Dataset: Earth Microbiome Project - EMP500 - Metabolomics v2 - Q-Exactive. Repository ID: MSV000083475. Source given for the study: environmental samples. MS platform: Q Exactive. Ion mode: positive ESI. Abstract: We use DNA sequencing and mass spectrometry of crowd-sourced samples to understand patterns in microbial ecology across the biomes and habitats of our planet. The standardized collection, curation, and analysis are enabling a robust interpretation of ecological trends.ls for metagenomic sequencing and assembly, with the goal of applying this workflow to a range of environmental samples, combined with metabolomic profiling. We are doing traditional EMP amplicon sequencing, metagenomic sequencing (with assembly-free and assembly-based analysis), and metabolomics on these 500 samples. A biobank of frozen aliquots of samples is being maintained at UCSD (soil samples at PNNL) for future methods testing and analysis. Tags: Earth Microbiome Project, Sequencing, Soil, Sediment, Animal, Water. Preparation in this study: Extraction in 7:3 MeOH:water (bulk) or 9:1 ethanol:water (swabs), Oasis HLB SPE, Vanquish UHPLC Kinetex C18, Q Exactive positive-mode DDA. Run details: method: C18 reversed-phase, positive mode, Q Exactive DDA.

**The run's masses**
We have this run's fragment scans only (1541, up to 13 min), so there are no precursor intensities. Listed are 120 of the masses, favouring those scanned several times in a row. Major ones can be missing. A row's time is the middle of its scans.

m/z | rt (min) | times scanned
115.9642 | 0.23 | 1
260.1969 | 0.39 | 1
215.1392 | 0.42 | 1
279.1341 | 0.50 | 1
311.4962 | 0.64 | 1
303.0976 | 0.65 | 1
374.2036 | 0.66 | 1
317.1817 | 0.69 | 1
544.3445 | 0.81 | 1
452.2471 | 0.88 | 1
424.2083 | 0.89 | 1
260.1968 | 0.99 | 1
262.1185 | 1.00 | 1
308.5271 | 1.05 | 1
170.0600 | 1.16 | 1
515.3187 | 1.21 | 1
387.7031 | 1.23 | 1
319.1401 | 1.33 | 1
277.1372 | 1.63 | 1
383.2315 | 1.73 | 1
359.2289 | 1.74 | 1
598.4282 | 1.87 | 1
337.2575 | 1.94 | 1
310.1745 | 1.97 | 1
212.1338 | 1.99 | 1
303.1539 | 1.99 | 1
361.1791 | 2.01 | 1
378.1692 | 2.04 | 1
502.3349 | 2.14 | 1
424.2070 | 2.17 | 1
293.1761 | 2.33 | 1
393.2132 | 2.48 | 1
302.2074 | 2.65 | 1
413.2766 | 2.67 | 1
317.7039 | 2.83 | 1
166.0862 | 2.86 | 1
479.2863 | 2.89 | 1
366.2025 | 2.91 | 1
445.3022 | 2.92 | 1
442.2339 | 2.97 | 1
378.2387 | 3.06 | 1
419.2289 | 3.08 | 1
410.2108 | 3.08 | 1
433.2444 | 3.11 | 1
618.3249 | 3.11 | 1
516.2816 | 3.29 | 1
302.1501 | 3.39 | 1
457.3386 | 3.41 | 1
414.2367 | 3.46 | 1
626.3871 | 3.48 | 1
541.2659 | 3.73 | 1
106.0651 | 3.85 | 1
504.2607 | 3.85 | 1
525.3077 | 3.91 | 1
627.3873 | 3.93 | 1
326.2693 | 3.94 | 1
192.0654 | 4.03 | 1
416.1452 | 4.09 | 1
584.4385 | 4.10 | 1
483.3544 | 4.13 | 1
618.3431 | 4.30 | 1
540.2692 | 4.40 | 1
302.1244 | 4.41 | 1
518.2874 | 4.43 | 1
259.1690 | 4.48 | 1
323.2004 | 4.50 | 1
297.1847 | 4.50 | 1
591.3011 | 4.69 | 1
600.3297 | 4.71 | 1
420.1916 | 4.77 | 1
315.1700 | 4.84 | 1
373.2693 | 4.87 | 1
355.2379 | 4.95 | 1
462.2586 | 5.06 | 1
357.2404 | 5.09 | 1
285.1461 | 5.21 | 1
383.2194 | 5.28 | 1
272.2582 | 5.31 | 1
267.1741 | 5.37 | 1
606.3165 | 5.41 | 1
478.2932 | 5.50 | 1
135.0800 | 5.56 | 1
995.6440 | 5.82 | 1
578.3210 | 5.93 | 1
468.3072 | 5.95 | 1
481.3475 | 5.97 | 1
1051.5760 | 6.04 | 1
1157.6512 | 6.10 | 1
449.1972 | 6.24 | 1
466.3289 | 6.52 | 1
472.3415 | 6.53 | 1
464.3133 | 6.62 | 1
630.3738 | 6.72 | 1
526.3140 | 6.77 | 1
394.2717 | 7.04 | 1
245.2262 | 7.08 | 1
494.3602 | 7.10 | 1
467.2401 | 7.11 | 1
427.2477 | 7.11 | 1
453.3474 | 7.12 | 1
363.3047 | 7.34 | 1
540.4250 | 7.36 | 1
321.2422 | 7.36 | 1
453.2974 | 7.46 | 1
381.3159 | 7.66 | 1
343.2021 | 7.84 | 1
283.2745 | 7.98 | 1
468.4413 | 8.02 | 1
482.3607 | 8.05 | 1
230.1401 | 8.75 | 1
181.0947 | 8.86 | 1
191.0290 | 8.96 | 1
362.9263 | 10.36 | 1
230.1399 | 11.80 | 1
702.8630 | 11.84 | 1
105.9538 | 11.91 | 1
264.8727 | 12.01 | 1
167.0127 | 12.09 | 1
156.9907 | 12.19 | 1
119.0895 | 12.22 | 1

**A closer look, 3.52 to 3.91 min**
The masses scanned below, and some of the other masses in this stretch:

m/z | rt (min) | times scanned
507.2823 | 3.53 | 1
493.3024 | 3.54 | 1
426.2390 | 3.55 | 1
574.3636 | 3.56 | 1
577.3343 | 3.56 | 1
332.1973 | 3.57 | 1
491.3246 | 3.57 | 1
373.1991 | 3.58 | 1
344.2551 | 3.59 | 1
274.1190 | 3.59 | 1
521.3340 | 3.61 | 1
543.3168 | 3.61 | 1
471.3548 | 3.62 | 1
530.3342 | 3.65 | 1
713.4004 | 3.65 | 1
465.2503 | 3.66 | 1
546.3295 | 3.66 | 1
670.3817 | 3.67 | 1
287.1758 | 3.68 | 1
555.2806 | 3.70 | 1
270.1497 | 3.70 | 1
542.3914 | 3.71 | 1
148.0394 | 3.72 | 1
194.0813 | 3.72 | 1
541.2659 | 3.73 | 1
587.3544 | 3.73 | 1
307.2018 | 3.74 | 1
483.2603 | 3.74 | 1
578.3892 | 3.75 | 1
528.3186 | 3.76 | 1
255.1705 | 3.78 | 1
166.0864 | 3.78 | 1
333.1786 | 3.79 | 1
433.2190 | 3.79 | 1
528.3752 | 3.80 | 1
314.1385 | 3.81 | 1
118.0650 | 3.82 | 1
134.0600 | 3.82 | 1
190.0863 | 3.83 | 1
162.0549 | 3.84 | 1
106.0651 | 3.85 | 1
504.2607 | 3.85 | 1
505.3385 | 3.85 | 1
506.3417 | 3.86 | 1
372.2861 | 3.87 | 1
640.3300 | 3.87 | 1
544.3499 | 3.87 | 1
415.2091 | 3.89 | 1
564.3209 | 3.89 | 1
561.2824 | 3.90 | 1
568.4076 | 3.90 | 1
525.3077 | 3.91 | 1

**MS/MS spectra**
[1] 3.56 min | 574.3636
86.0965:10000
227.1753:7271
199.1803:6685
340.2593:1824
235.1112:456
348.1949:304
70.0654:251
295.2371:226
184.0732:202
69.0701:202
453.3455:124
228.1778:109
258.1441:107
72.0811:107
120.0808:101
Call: Best ion formula, uncertain: C27H52N5O6S+. (p = 0.87).
Assigned peaks: 86.0965 = C5H12N+; 199.1803 = C11H23N2O+; 227.1753 = C12H23N2O2+; 340.2593 = C18H34N3O3+

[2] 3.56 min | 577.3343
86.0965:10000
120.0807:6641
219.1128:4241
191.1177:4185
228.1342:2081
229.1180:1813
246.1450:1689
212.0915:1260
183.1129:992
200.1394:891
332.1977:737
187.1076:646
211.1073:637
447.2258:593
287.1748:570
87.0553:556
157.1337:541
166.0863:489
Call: Likely formula C28H44N6O7 ([M+H]+, ion C28H45N6O7+). (p = 0.77).
Assigned peaks: 86.0965 = C5H12N+; 87.0553 = C3H7N2O+; 120.0807 = C8H10N+; 157.1337 = C8H17N2O+; 166.0863 = C9H12NO2+; 183.1129 = C9H15N2O2+; 187.1076 = C8H15N2O3+; 191.1177 = C11H15N2O+; 200.1394 = C9H18N3O2+; 211.1073 = C10H15N2O3+; 212.0915 = C10H14NO4+; 219.1128 = C12H15N2O2+; 228.1342 = C10H18N3O3+; 229.1180 = C10H17N2O4+; 246.1450 = C10H20N3O4+; 287.1748 = C17H23N2O2+; 332.1977 = C18H26N3O3+

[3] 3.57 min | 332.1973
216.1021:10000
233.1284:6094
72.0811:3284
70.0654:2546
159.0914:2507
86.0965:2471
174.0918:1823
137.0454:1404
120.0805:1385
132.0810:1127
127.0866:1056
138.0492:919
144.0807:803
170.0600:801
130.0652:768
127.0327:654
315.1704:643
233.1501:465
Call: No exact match. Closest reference: Val-trp, CC(C)C(N)C(=O)NC(Cc1c[nH]c2ccccc12)C(=O)O ([M+H]+ 304.1656), shifted by +28.0313 (+C2H4). (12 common, 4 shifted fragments) So [M+H]+ of C18H25N3O3. Treat the relationship as a lead only.
Assigned peaks: 70.0654 = C4H8N+; 72.0811 = C4H10N+; 86.0965 = C5H12N+; 120.0805 = C8H10N+; 127.0866 = C6H11N2O+; 130.0652 = C9H8N+; 132.0810 = C9H10N+; 144.0807 = C10H10N+; 159.0914 = C10H11N2+; 170.0600 = C11H8NO+; 174.0918 = C11H12NO+; 216.1021 = C13H14NO2+; 233.1284 = C13H17N2O2+; 315.1704 = C18H23N2O3+

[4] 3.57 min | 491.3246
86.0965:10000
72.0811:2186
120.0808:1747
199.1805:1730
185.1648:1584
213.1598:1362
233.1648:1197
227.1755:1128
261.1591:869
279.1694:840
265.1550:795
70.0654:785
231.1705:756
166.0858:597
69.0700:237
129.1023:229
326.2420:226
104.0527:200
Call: Likely formula C26H42N4O5 ([M+H]+, ion C26H43N4O5+). (p = 0.96).
Assigned peaks: 70.0654 = C4H8N+; 72.0811 = C4H10N+; 86.0965 = C5H12N+; 120.0808 = C8H10N+; 166.0858 = C9H12NO2+; 185.1648 = C10H21N2O+; 199.1805 = C11H23N2O+; 213.1598 = C11H21N2O2+; 227.1755 = C12H23N2O2+; 231.1705 = C11H23N2O3+; 233.1648 = C14H21N2O+; 261.1591 = C15H21N2O2+; 265.1550 = C14H21N2O3+; 279.1694 = C15H23N2O3+
Candidates for C26H42N4O5 [M+H]+, with the chance of each: CC(C)CC(N)C(=O)NC(CC(C)C)C(=O)NC(C(=O)NC(Cc1ccccc1)C(=O)O)C(C)C (13%); CCC(C)C(NC(=O)C(N)CC(C)C)C(=O)NC(C(=O)NC(Cc1ccccc1)C(=O)O)C(C)C (in silico) (3%); not listed (84%)

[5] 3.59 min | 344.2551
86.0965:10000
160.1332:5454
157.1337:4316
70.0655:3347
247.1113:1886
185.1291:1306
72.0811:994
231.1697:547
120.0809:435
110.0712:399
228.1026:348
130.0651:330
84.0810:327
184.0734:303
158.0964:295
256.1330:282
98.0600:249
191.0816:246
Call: Likely formula C17H33N3O4 ([M+H]+, ion C17H34N3O4+). (p = 0.95).
Assigned peaks: 70.0655 = C4H8N+; 72.0811 = C4H10N+; 86.0965 = C5H12N+; 120.0809 = C8H10N+; 157.1337 = C8H17N2O+; 160.1332 = C8H18NO2+; 185.1291 = C9H17N2O2+; 231.1697 = C11H23N2O3+

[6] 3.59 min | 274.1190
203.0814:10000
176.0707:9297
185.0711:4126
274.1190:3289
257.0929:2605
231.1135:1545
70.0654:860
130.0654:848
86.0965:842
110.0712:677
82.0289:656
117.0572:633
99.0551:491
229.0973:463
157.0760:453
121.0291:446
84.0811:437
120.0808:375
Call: The ion is C14H16N3O3+. (p = 0.98).
Assigned peaks: 70.0654 = C4H8N+; 82.0289 = C4H4NO+; 84.0811 = C5H10N+; 99.0551 = C4H7N2O+; 110.0712 = C5H8N3+; 121.0291 = C7H5O2+; 130.0654 = C9H8N+; 157.0760 = C10H9N2+; 176.0707 = C10H10NO2+; 185.0711 = C11H9N2O+; 203.0814 = C11H11N2O2+; 229.0973 = C13H13N2O2+; 231.1135 = C13H15N2O2+; 257.0929 = C14H13N2O3+; 274.1190 = C14H16N3O3+ precursor

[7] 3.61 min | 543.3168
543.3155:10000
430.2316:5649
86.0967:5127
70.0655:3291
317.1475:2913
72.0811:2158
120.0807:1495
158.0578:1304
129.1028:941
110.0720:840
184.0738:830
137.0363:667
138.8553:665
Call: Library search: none. No formula scored well. Small ions: 129.1028 C6H13N2O+, 120.0807 C8H10N+, 86.0967 C5H12N+, 72.0811 C4H10N+, 70.0655 C4H8N+.

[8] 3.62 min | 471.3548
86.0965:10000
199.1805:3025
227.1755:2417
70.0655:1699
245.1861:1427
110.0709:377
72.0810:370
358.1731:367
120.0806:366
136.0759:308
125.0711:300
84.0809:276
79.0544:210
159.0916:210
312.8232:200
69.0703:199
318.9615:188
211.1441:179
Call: Likely formula C24H46N4O5 ([M+H]+, ion C24H47N4O5+). (p = 0.96).
Assigned peaks: 70.0655 = C4H8N+; 86.0965 = C5H12N+; 199.1805 = C11H23N2O+; 227.1755 = C12H23N2O2+; 245.1861 = C12H25N2O3+

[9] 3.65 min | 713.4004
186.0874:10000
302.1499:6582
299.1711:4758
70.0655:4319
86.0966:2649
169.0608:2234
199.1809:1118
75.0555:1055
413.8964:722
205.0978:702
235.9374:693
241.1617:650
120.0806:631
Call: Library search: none. No formula scored well. Small ions: 169.0608 C7H9N2O3+, 120.0806 C8H10N+, 86.0966 C5H12N+, 75.0555 C2H7N2O+, 70.0655 C4H8N+.

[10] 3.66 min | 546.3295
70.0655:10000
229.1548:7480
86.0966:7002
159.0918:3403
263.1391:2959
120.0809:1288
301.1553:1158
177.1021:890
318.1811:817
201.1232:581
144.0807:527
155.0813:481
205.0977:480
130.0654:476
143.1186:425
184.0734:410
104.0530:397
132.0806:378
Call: Likely formula C28H43N5O6 ([M+H]+, ion C28H44N5O6+). (p = 0.84).
Assigned peaks: 70.0655 = C4H8N+; 86.0966 = C5H12N+; 120.0809 = C8H10N+; 130.0654 = C9H8N+; 143.1186 = C7H15N2O+; 144.0807 = C10H10N+; 155.0813 = C7H11N2O2+; 159.0918 = C10H11N2+; 177.1021 = C10H13N2O+; 201.1232 = C9H17N2O3+; 205.0977 = C11H13N2O2+; 229.1548 = C11H21N2O3+; 263.1391 = C14H19N2O3+; 301.1553 = C17H21N2O3+; 318.1811 = C17H24N3O3+

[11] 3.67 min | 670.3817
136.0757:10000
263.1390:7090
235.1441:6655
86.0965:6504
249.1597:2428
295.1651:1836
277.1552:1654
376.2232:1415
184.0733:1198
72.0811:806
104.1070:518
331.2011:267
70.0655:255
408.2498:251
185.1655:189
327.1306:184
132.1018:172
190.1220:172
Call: Likely formula C35H51N5O8 ([M+H]+, ion C35H52N5O8+). (p = 0.85).
Assigned peaks: 72.0811 = C4H10N+; 86.0965 = C5H12N+; 104.1070 = C5H14NO+; 136.0757 = C8H10NO+; 235.1441 = C13H19N2O2+; 249.1597 = C14H21N2O2+; 263.1390 = C14H19N2O3+; 277.1552 = C15H21N2O3+; 295.1651 = C15H23N2O4+; 376.2232 = C20H30N3O4+

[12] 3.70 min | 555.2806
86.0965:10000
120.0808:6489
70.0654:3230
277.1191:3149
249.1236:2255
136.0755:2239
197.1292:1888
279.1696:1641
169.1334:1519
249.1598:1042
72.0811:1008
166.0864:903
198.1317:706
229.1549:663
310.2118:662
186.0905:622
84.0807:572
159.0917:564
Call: Best ion formula, uncertain: C29H39N4O7+. This spectrum alone may not be enough to confirm it. (p = 0.60).
Assigned peaks: 70.0654 = C4H8N+; 72.0811 = C4H10N+; 84.0807 = C5H10N+; 86.0965 = C5H12N+; 120.0808 = C8H10N+; 136.0755 = C8H10NO+; 159.0917 = C10H11N2+; 166.0864 = C9H12NO2+; 169.1334 = C9H17N2O+; 186.0905 = C12H12NO+; 197.1292 = C10H17N2O2+; 229.1549 = C11H21N2O3+; 249.1236 = C13H17N2O3+; 249.1598 = C14H21N2O2+; 277.1191 = C14H17N2O4+; 279.1696 = C15H23N2O3+; 310.2118 = C16H28N3O3+

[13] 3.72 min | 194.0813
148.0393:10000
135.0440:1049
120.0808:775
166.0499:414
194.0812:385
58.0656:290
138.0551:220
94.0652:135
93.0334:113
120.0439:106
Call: Likely formula C10H11NO3 ([M+H]+, ion C10H12NO3+). (p = 0.87).
Assigned peaks: 120.0808 = C8H10N+; 135.0440 = C8H7O2+; 148.0393 = C8H6NO2+; 166.0499 = C8H8NO3+; 194.0812 = C10H12NO3+ precursor

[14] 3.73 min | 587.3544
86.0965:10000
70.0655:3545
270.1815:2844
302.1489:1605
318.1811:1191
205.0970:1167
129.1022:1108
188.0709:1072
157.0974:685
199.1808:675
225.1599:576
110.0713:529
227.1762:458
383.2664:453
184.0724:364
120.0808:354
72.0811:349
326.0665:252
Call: Best ion formula, uncertain: C30H47N6O6+. Another ion of the same compound would help confirm this. (p = 0.81).
Assigned peaks: 70.0655 = C4H8N+; 86.0965 = C5H12N+; 110.0713 = C5H8N3+; 129.1022 = C6H13N2O+; 157.0974 = C7H13N2O2+; 188.0709 = C11H10NO2+; 199.1808 = C11H23N2O+; 205.0970 = C11H13N2O2+; 225.1599 = C12H21N2O2+; 227.1762 = C12H23N2O2+; 270.1815 = C13H24N3O3+; 302.1489 = C16H20N3O3+; 318.1811 = C17H24N3O3+

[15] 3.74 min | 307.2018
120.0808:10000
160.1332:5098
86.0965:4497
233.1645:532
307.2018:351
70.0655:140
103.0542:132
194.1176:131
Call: Likely formula C17H26N2O3 ([M+H]+, ion C17H27N2O3+). (p = 0.99). Likely class: Carboxylic acids and derivatives.
Assigned peaks: 86.0965 = C5H12N+; 120.0808 = C8H10N+; 160.1332 = C8H18NO2+; 233.1645 = C14H21N2O+; 307.2018 = C17H27N2O3+ precursor
Candidates for C17H26N2O3 [M+H]+, with the chance of each: CCOC(=O)C(CC(C)C)NC(=O)C(N)Cc1ccccc1 (in silico) (20%); not listed (80%)

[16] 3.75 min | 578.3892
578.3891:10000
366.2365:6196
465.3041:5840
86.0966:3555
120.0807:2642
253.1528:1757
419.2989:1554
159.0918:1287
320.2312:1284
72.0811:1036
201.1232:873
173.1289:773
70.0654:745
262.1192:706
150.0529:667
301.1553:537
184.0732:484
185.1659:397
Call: Best ion formula, uncertain: C28H53N5NaO6+. (p = 0.80).
Assigned peaks: 70.0654 = C4H8N+; 72.0811 = C4H10N+; 86.0966 = C5H12N+; 120.0807 = C8H10N+; 150.0529 = C6H9NNaO2+; 159.0918 = C10H11N2+; 173.1289 = C8H17N2O2+; 201.1232 = C9H17N2O3+; 253.1528 = C11H22N2NaO3+; 320.2312 = C16H31N3NaO2+; 366.2365 = C17H33N3NaO4+; 419.2989 = C21H40N4NaO3+; 465.3041 = C22H42N4NaO5+; 578.3891 = C28H53N5NaO6+ precursor

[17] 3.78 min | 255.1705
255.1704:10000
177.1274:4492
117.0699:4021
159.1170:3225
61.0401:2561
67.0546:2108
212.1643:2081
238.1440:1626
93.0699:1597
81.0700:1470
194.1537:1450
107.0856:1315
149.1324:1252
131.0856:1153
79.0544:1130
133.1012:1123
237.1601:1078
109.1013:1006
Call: Best ion formula, uncertain: C13H23N2O3+. (p = 0.70).
Assigned peaks: 67.0546 = C5H7+; 79.0544 = C6H7+; 81.0700 = C6H9+; 93.0699 = C7H9+; 107.0856 = C8H11+; 109.1013 = C8H13+; 117.0699 = C9H9+; 131.0856 = C10H11+; 133.1012 = C10H13+; 149.1324 = C11H17+; 159.1170 = C12H15+; 177.1274 = C12H17O+; 194.1537 = C12H20NO+; 212.1643 = C12H22NO2+; 237.1601 = C13H21N2O2+; 238.1440 = C13H20NO3+; 255.1704 = C13H23N2O3+ precursor

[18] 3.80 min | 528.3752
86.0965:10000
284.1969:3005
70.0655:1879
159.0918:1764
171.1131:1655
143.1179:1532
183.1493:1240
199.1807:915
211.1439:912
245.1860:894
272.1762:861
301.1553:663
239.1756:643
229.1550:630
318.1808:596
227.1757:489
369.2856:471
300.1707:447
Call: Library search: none. Candidate ion formulas, none certain: C26H50N5O6+, score 0.23. Small ions: 171.1131 C8H15N2O2+, 159.0918 C10H11N2+, 143.1179 C7H15N2O+, 86.0965 C5H12N+, 70.0655 C4H8N+.

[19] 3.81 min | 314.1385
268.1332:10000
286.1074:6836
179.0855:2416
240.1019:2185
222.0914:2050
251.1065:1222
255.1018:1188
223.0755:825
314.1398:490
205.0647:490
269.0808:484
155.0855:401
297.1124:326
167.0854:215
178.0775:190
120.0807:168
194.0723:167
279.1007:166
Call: Likely formula C18H19NO4 ([M+H]+, ion C18H20NO4+). (p = 0.94).
Assigned peaks: 155.0855 = C12H11+; 179.0855 = C14H11+; 205.0647 = C15H9O+; 222.0914 = C15H12NO+; 223.0755 = C15H11O2+; 240.1019 = C15H14NO2+; 251.1065 = C17H15O2+; 255.1018 = C16H15O3+; 268.1332 = C17H18NO2+; 269.0808 = C16H13O4+; 286.1074 = C16H16NO4+; 314.1398 = C18H20NO4+ precursor

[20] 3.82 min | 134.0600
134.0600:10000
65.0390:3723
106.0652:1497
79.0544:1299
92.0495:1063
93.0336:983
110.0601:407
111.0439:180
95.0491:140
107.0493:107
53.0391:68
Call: The ion is C8H8NO+. May be an in-source fragment. (p = 1.00).
Assigned peaks: 65.0390 = C5H5+; 79.0544 = C6H7+; 92.0495 = C6H6N+; 93.0336 = C6H5O+; 106.0652 = C7H8N+; 134.0600 = C8H8NO+ precursor

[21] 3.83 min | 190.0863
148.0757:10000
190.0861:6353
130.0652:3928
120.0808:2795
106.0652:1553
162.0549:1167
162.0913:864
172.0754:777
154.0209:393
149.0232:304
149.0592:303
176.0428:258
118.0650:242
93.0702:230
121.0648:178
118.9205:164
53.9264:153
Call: The ion is C11H12NO2+. (p = 0.99).
Assigned peaks: 106.0652 = C7H8N+; 120.0808 = C8H10N+; 130.0652 = C9H8N+; 148.0757 = C9H10NO+; 162.0549 = C9H8NO2+; 162.0913 = C10H12NO+; 172.0754 = C11H10NO+; 190.0861 = C11H12NO2+ precursor
Candidates, with the chance of each: N1-(1-oxo-2,3-dihydro-1H-inden-5-yl)acetamide, CC(=O)Nc1ccc2c(c1)CCC2=O as [M+H]+ (13%); N-[4-[(E)-3-oxoprop-1-enyl]phenyl]acetamide, CC(=O)Nc1ccc(C=CC=O)cc1 as [M+H]+ (9%); 3-(4-acetamidophenyl)propanoic acid, CC(=O)Nc1ccc(CCC(=O)O)cc1 as [M+H-H2O]+ (3%); not listed (75%)

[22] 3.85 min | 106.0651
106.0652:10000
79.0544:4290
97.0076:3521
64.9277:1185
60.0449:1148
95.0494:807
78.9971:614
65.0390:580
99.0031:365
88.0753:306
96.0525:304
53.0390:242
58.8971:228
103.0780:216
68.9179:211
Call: The ion is C7H8N+. May be an in-source fragment.

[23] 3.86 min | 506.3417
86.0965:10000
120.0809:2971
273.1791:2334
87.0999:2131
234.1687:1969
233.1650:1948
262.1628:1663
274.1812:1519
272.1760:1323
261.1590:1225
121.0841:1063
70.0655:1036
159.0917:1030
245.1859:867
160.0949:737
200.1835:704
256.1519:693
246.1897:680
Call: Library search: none. No formula scored well. Small ions: 159.0917 C10H11N2+, 120.0809 C8H10N+, 86.0965 C5H12N+, 70.0655 C4H8N+.

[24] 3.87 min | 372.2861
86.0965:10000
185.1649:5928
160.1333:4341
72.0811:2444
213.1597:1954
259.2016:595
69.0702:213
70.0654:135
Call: Likely formula C19H37N3O4 ([M+H]+, ion C19H38N3O4+). (p = 0.97). Likely class: Polypeptides.
Assigned peaks: 72.0811 = C4H10N+; 86.0965 = C5H12N+; 160.1333 = C8H18NO2+; 185.1649 = C10H21N2O+; 213.1597 = C11H21N2O2+; 259.2016 = C13H27N2O3+

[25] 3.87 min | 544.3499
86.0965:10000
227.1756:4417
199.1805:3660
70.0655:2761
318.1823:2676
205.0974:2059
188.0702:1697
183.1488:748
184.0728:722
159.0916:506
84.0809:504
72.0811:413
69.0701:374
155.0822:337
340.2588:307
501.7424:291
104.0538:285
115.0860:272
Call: Best ion formula, uncertain: C29H46N5O5+. (p = 0.79).
Assigned peaks: 70.0655 = C4H8N+; 72.0811 = C4H10N+; 84.0809 = C5H10N+; 86.0965 = C5H12N+; 159.0916 = C10H11N2+; 183.1488 = C10H19N2O+; 188.0702 = C11H10NO2+; 199.1805 = C11H23N2O+; 205.0974 = C11H13N2O2+; 227.1756 = C12H23N2O2+; 318.1823 = C19H26O4+•

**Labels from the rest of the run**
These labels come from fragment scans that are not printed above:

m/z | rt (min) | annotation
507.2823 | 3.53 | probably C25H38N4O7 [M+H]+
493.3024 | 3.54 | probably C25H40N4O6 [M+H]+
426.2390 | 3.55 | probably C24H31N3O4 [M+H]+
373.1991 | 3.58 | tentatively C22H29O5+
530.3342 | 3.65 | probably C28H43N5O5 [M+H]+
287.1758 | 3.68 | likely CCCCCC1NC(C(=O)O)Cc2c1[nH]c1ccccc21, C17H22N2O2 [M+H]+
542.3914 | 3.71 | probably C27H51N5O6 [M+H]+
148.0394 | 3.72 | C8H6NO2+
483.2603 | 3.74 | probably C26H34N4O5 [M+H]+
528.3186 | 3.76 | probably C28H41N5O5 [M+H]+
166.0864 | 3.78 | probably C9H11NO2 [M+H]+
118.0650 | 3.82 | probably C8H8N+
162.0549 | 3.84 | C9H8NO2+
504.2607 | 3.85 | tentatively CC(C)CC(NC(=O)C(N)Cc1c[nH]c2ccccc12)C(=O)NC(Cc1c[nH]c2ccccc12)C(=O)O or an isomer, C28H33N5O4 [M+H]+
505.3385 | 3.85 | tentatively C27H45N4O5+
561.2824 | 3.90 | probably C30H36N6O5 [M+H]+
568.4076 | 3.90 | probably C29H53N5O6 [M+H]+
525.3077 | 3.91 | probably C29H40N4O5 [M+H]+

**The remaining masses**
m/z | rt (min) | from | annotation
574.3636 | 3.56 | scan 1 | tentatively C27H52N5O6S+
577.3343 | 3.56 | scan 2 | probably C28H44N6O7 [M+H]+
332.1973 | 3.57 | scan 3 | probably C18H25N3O3 [M+H]+
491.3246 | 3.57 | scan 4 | probably C26H42N4O5 [M+H]+
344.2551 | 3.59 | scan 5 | probably C17H33N3O4 [M+H]+
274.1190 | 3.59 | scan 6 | C14H16N3O3+
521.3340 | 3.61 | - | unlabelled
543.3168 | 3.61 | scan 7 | unlabelled
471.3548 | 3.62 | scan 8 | probably C24H46N4O5 [M+H]+
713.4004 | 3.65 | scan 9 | unlabelled
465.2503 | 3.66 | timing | probably [M+H-H2O]+ of the molecule that gives 483.2603 (C26H34N4O5)
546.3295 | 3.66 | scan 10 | probably C28H43N5O6 [M+H]+
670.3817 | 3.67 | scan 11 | probably C35H51N5O8 [M+H]+
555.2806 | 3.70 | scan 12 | tentatively C29H39N4O7+
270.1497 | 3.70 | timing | probably [M+H-NH3]+ of the molecule that gives 287.1758 (likely CCCCCC1NC(C(=O)O)Cc2c1[nH]c1ccccc21)
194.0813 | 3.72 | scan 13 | probably C10H11NO3 [M+H]+
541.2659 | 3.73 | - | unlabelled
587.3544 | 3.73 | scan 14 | tentatively C30H47N6O6+
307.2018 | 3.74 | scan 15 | probably C17H26N2O3 [M+H]+
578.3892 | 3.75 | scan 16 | tentatively C28H53N5NaO6+
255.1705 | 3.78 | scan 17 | tentatively C13H23N2O3+
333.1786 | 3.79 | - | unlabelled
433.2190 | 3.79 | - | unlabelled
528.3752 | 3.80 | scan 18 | unlabelled
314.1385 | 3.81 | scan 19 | probably C18H19NO4 [M+H]+
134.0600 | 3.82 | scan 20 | C8H8NO+
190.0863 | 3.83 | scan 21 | C11H12NO2+
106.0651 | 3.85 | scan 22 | probably C7H8N+
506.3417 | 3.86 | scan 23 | unlabelled
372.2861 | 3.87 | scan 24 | probably C19H37N3O4 [M+H]+
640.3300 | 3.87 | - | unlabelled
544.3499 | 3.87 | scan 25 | tentatively C29H46N5O5+
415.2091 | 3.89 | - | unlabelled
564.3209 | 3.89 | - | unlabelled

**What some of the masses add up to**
- At 3.68 min, 2 masses probably come from one molecule, likely CCCCCC1NC(C(=O)O)Cc2c1[nH]c1ccccc21 (C17H22N2O2): 287.1758 [M+H]+ and 270.1497 [M+H-NH3]+.
- At 3.74 min, 2 masses probably come from one molecule, C26H34N4O5: 483.2603 [M+H]+ and 465.2503 [M+H-H2O]+.